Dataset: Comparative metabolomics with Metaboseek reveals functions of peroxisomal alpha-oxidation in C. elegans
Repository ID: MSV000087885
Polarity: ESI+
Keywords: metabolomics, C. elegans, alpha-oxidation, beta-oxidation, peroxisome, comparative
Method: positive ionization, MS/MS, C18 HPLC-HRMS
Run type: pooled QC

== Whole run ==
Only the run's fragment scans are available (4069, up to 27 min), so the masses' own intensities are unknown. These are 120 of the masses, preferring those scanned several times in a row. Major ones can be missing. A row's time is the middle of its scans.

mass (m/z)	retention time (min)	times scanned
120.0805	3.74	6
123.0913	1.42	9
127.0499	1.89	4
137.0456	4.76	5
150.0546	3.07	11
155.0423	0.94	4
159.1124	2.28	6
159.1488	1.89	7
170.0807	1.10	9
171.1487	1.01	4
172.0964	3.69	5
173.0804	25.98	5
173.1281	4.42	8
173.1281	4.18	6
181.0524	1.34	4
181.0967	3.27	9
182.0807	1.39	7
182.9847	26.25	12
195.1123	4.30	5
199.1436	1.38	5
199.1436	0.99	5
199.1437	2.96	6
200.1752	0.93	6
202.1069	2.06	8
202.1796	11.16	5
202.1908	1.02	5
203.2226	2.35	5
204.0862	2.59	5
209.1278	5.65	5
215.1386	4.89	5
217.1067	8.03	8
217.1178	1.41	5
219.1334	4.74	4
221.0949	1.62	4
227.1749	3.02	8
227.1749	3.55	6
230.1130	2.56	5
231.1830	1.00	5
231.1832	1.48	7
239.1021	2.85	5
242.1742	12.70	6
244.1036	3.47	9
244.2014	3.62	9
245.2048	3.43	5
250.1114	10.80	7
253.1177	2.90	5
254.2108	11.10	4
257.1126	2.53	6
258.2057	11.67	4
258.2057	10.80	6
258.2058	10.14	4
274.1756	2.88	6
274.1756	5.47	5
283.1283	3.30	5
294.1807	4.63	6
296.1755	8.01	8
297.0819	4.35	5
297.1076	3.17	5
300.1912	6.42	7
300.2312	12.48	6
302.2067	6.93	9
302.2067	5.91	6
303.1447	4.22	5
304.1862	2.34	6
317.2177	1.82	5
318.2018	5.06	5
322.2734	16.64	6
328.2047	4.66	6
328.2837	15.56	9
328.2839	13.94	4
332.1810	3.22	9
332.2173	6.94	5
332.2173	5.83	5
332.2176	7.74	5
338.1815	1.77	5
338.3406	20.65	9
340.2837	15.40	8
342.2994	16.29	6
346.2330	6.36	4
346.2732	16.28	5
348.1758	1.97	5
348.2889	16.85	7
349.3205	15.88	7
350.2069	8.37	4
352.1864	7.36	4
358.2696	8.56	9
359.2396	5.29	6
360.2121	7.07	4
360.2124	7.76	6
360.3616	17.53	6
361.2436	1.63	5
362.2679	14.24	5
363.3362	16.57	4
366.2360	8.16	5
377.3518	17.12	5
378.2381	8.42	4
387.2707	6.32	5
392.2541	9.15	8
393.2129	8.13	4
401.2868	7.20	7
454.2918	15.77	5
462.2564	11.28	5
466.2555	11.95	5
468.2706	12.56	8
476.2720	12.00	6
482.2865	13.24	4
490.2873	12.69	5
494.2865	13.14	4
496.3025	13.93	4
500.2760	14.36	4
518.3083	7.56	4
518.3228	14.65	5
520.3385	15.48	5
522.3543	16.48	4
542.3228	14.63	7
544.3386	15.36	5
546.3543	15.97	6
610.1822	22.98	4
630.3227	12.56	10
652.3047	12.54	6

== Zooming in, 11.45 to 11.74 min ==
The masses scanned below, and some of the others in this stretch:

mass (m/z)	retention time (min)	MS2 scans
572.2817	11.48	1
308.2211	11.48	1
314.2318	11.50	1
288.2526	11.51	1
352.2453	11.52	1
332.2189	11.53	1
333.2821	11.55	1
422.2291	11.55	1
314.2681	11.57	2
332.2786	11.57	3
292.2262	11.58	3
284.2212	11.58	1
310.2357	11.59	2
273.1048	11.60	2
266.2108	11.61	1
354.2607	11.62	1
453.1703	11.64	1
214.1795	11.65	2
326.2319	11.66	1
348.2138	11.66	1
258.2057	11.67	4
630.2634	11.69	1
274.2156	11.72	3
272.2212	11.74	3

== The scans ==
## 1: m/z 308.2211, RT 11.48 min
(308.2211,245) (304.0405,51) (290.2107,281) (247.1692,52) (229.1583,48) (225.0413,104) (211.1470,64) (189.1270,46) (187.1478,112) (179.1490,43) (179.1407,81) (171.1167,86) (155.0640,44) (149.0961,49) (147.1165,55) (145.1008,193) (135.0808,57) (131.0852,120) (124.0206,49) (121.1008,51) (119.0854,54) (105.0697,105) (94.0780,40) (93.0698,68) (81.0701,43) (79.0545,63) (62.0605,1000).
Ion formula C18H30NO3+; adduct and structure open.
Peak formulas, by exact mass: 308.2211: C18H30NO3+ (precursor); 290.2107: C18H28NO2+; 247.1692: C16H23O2+; 229.1583: C16H21O+; 211.1470: C16H19+; 189.1270: C13H17O+; 187.1478: C14H19+; 149.0961: C10H13O+; 147.1165: C11H15+; 145.1008: C11H13+; 135.0808: C9H11O+; 131.0852: C10H11+; 121.1008: C9H13+; 119.0854: C9H11+; 105.0697: C8H9+; 93.0698: C7H9+; 81.0701: C6H9+; 79.0545: C6H7+; 62.0605: C2H8NO+

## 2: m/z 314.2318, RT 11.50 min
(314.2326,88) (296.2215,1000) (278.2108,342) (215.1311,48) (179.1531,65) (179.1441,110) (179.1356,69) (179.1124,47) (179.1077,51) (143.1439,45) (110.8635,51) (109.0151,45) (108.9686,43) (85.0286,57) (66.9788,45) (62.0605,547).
Ion formula C17H32NO4+; adduct and structure open.
Peak formulas, by exact mass: 314.2326: C17H32NO4+ (precursor); 296.2215: C17H30NO3+; 278.2108: C17H28NO2+; 85.0286: C4H5O2+; 62.0605: C2H8NO+

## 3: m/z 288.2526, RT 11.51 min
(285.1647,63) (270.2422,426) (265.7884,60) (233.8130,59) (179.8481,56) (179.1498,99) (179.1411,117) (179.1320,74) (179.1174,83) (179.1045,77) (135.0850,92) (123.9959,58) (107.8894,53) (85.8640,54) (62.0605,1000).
Ion C16H34NO3+, likely [M+H]+ of C16H33NO3; structure open.
Peak formulas, by exact mass: 270.2422: C16H32NO2+; 62.0605: C2H8NO+
Chance of each structure for C16H33NO3 [M+H]+: 3-hydroxy-N-(2-hydroxyethyl)tetradecanamide, CCCCCCCCCCCC(O)CC(=O)NCCO (in silico) (0.13); other (0.87)

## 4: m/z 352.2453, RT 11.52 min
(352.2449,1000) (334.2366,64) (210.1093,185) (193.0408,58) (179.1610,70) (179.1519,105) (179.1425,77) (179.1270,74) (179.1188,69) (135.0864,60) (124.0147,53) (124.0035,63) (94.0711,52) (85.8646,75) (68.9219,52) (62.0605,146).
Ion formula C18H35NNaO4+; adduct and structure open. Another ion of the same compound would help confirm this.

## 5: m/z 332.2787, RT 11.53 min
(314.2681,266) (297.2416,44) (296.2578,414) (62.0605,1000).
Ion C18H38NO4+, likely [M+H]+ of C18H37NO4; structure open. Class: Organonitrogen compounds.
Peak formulas, by exact mass: 314.2681: C18H36NO3+; 297.2416: C18H33O3+; 296.2578: C18H34NO2+; 62.0605: C2H8NO+
Chance of each structure for C18H37NO4 [M+H]+: O=C(CCCCCCCCC(O)CCCCCCO)NCCO (in silico) (0.06); CCCCCCC(O)C(O)CCCCCCCC(=O)NCCO (in silico) (0.05); other (0.89)

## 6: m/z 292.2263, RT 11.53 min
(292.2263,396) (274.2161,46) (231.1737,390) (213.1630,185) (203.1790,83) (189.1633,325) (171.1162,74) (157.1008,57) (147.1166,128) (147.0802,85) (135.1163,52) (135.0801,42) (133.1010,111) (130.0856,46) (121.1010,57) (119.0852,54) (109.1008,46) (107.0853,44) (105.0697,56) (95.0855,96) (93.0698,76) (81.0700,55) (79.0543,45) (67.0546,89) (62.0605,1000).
Level 3: NAE 16:4 | C18H29NO2 | [M+H]+.
Peak formulas, by exact mass: 292.2263: C18H30NO2+ (precursor); 274.2161: C18H28NO+; 231.1737: C16H23O+; 213.1630: C16H21+; 203.1790: C15H23+; 189.1633: C14H21+; 157.1008: C12H13+; 147.1166: C11H15+; 147.0802: C10H11O+; 135.1163: C10H15+; 135.0801: C9H11O+; 133.1010: C10H13+; 130.0856: C6H12NO2+; 121.1010: C9H13+; 119.0852: C9H11+; 109.1008: C8H13+; 107.0853: C8H11+; 105.0697: C8H9+; 95.0855: C7H11+; 93.0698: C7H9+; 81.0700: C6H9+; 79.0543: C6H7+; 67.0546: C5H7+; 62.0605: C2H8NO+

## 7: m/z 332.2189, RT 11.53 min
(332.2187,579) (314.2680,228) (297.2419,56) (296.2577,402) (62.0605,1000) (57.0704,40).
Ion formula C18H31NNaO3+; adduct and structure open. Another ion of the same compound would help confirm this.
Peak formulas, by exact mass: 332.2187: C18H31NNaO3+ (precursor); 62.0605: C2H8NO+; 57.0704: C4H9+

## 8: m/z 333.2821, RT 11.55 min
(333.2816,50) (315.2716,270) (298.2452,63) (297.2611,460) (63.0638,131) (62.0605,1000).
Ion C18H38NO4+, likely [M+H]+ of C18H37NO4; structure open. Class: Organonitrogen compounds. What was isolated is the M+1 isotope of that ion.

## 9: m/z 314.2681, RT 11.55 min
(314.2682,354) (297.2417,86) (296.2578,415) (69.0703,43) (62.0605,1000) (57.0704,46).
Ion C18H36NO3+, likely [M+H]+ of C18H35NO3; structure open. Class: Organonitrogen compounds.
Peak formulas, by exact mass: 314.2682: C18H36NO3+ (precursor); 297.2417: C18H33O3+; 296.2578: C18H34NO2+; 69.0703: C5H9+; 62.0605: C2H8NO+; 57.0704: C4H9+

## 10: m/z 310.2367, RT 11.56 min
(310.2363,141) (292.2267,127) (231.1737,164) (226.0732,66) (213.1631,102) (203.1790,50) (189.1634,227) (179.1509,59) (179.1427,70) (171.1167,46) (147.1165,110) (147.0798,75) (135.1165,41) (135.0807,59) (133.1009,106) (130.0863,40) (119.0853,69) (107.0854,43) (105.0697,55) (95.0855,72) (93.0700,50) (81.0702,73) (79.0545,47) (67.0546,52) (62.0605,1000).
Ion formula C18H32NO3+; adduct and structure open.
Peak formulas, by exact mass: 310.2363: C18H32NO3+ (precursor); 292.2267: C18H30NO2+; 231.1737: C16H23O+; 213.1631: C16H21+; 203.1790: C15H23+; 189.1634: C14H21+; 179.1427: C12H19O+; 147.1165: C11H15+; 147.0798: C10H11O+; 135.1165: C10H15+; 135.0807: C9H11O+; 133.1009: C10H13+; 130.0863: C6H12NO2+; 119.0853: C9H11+; 107.0854: C8H11+; 105.0697: C8H9+; 95.0855: C7H11+; 93.0700: C7H9+; 81.0702: C6H9+; 79.0545: C6H7+; 67.0546: C5H7+; 62.0605: C2H8NO+

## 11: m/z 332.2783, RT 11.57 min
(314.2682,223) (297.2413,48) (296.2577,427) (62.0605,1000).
Ion C18H38NO4+, likely [M+H]+ of C18H37NO4; structure open. Class: Organonitrogen compounds.
Peak formulas, by exact mass: 314.2682: C18H36NO3+; 297.2413: C18H33O3+; 296.2577: C18H34NO2+; 62.0605: C2H8NO+
Chance of each structure for C18H37NO4 [M+H]+: O=C(CCCCCCCCC(O)CCCCCCO)NCCO (in silico) (0.06); CCCCCCC(O)C(O)CCCCCCCC(=O)NCCO (in silico) (0.05); other (0.89)

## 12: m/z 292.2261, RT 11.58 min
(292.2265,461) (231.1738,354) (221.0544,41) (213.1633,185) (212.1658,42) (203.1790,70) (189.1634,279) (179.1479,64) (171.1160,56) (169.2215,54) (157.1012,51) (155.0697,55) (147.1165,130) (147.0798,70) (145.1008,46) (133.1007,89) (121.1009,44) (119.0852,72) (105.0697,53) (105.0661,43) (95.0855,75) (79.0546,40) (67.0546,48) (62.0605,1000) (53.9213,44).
Level 3: NAE 16:4 | C18H29NO2 | [M+H]+.
Peak formulas, by exact mass: 292.2265: C18H30NO2+ (precursor); 231.1738: C16H23O+; 213.1633: C16H21+; 203.1790: C15H23+; 189.1634: C14H21+; 157.1012: C12H13+; 147.1165: C11H15+; 147.0798: C10H11O+; 145.1008: C11H13+; 133.1007: C10H13+; 121.1009: C9H13+; 119.0852: C9H11+; 105.0697: C8H9+; 95.0855: C7H11+; 79.0546: C6H7+; 67.0546: C5H7+; 62.0605: C2H8NO+

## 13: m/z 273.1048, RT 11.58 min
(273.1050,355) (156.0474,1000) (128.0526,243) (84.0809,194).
Ion formula C15H17N2OS+; adduct and structure open.
Peak formulas, by exact mass: 273.1050: C15H17N2OS+ (precursor); 156.0474: C7H10NOS+; 128.0526: C6H10NS+; 84.0809: C5H10N+

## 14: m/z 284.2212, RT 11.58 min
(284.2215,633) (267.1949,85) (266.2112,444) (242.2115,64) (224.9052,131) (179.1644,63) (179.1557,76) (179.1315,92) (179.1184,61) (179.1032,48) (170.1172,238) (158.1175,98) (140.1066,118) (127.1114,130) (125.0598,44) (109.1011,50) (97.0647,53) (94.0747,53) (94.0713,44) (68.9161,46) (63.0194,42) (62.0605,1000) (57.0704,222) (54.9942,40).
Ion C16H30NO3+, likely [M+H]+ of C16H29NO3; structure open.
Peak formulas, by exact mass: 284.2215: C16H30NO3+ (precursor); 267.1949: C16H27O3+; 266.2112: C16H28NO2+; 242.2115: C14H28NO2+; 170.1172: C9H16NO2+; 158.1175: C8H16NO2+; 140.1066: C8H14NO+; 127.1114: C8H15O+; 125.0598: C7H9O2+; 109.1011: C8H13+; 97.0647: C6H9O+; 62.0605: C2H8NO+; 57.0704: C4H9+
Chance of each structure for C16H31NO4 [M+H-H2O]+: O=C(O)CCCCCCCCCCCCC(=O)NCCO (in silico) (0.19); other (0.81)

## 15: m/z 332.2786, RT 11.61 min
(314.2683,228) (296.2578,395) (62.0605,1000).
Ion C18H38NO4+, likely [M+H]+ of C18H37NO4; structure open. Class: Organonitrogen compounds.
Peak formulas, by exact mass: 314.2683: C18H36NO3+; 296.2578: C18H34NO2+; 62.0605: C2H8NO+
Chance of each structure for C18H37NO4 [M+H]+: O=C(CCCCCCCCC(O)CCCCCCO)NCCO (in silico) (0.06); CCCCCCC(O)C(O)CCCCCCCC(=O)NCCO (in silico) (0.05); other (0.89)

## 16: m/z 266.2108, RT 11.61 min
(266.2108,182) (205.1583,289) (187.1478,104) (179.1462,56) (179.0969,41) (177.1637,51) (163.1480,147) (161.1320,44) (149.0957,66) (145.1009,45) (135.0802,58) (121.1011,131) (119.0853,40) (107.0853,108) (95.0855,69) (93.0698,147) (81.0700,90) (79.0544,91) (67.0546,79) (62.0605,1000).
Appears at about the same time as scan 14, and the two masses fit one molecule, C16H29NO3, as [M+H]+ there and [M+H-H2O]+ here. Without that clue: [M+H]+ of NAE 14:3, C16H27NO2 (rule-based lipid annotation).
Peak formulas, by exact mass: 266.2108: C16H28NO2+ (precursor); 205.1583: C14H21O+; 187.1478: C14H19+; 177.1637: C13H21+; 163.1480: C12H19+; 161.1320: C12H17+; 149.0957: C10H13O+; 145.1009: C11H13+; 135.0802: C9H11O+; 121.1011: C9H13+; 119.0853: C9H11+; 107.0853: C8H11+; 95.0855: C7H11+; 93.0698: C7H9+; 81.0700: C6H9+; 79.0544: C6H7+; 67.0546: C5H7+; 62.0605: C2H8NO+

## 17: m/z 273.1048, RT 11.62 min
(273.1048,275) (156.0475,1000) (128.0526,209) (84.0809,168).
Ion formula C15H17N2OS+; adduct and structure open.
Peak formulas, by exact mass: 273.1048: C15H17N2OS+ (precursor); 156.0475: C7H10NOS+; 128.0526: C6H10NS+; 84.0809: C5H10N+

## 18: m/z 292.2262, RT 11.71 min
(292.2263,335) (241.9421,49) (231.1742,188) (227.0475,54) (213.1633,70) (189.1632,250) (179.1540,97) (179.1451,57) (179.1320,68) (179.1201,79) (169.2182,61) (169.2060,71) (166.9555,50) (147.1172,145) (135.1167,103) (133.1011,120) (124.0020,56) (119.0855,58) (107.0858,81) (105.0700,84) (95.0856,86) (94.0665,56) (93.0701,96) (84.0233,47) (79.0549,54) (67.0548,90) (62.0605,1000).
N-acylethanolamine; NAE 16:4; C18H29NO2; [M+H]+.
Peak formulas, by exact mass: 292.2263: C18H30NO2+ (precursor); 231.1742: C16H23O+; 213.1633: C16H21+; 189.1632: C14H21+; 147.1172: C11H15+; 135.1167: C10H15+; 133.1011: C10H13+; 119.0855: C9H11+; 107.0858: C8H11+; 105.0700: C8H9+; 95.0856: C7H11+; 93.0701: C7H9+; 79.0549: C6H7+; 67.0548: C5H7+; 62.0605: C2H8NO+

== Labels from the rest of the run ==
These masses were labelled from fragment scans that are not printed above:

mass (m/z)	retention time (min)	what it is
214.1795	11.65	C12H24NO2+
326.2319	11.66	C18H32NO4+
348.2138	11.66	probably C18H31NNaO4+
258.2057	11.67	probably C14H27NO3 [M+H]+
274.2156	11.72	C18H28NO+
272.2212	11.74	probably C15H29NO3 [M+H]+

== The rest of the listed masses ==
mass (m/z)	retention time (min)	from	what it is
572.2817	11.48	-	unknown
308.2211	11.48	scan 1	C18H30NO3+
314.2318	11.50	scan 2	C17H32NO4+
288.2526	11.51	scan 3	probably C16H33NO3 [M+H]+
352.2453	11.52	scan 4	probably C18H35NNaO4+
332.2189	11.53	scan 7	probably C18H31NNaO3+
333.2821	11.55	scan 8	perhaps an isotope peak of C18H38NO4+
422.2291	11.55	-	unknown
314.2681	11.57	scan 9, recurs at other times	probably C18H35NO3 [M+H]+ (perhaps background, or a peak's tail)
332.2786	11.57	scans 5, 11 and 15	probably C18H37NO4 [M+H]+
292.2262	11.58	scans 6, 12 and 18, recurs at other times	NAE 16:4, C18H29NO2 [M+H]+ (perhaps background, or a peak's tail)
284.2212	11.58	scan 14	probably C16H29NO3 [M+H]+
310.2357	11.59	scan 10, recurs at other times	C18H32NO3+ (perhaps background, or a peak's tail)
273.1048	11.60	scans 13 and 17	C15H17N2OS+
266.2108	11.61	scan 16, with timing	NAE 14:3, C16H27NO2 [M+H]+, though it may just be [M+H-H2O]+ of the molecule that gives 284.2212 (C16H29NO3)
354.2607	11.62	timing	probably [M+Na]+ of the molecule that gives 332.2786 (C18H37NO4)
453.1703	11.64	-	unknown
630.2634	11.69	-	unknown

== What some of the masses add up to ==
- At 11.57 min, 2 masses probably come from one molecule, C18H37NO4: 332.2786 [M+H]+ and 354.2607 [M+Na]+.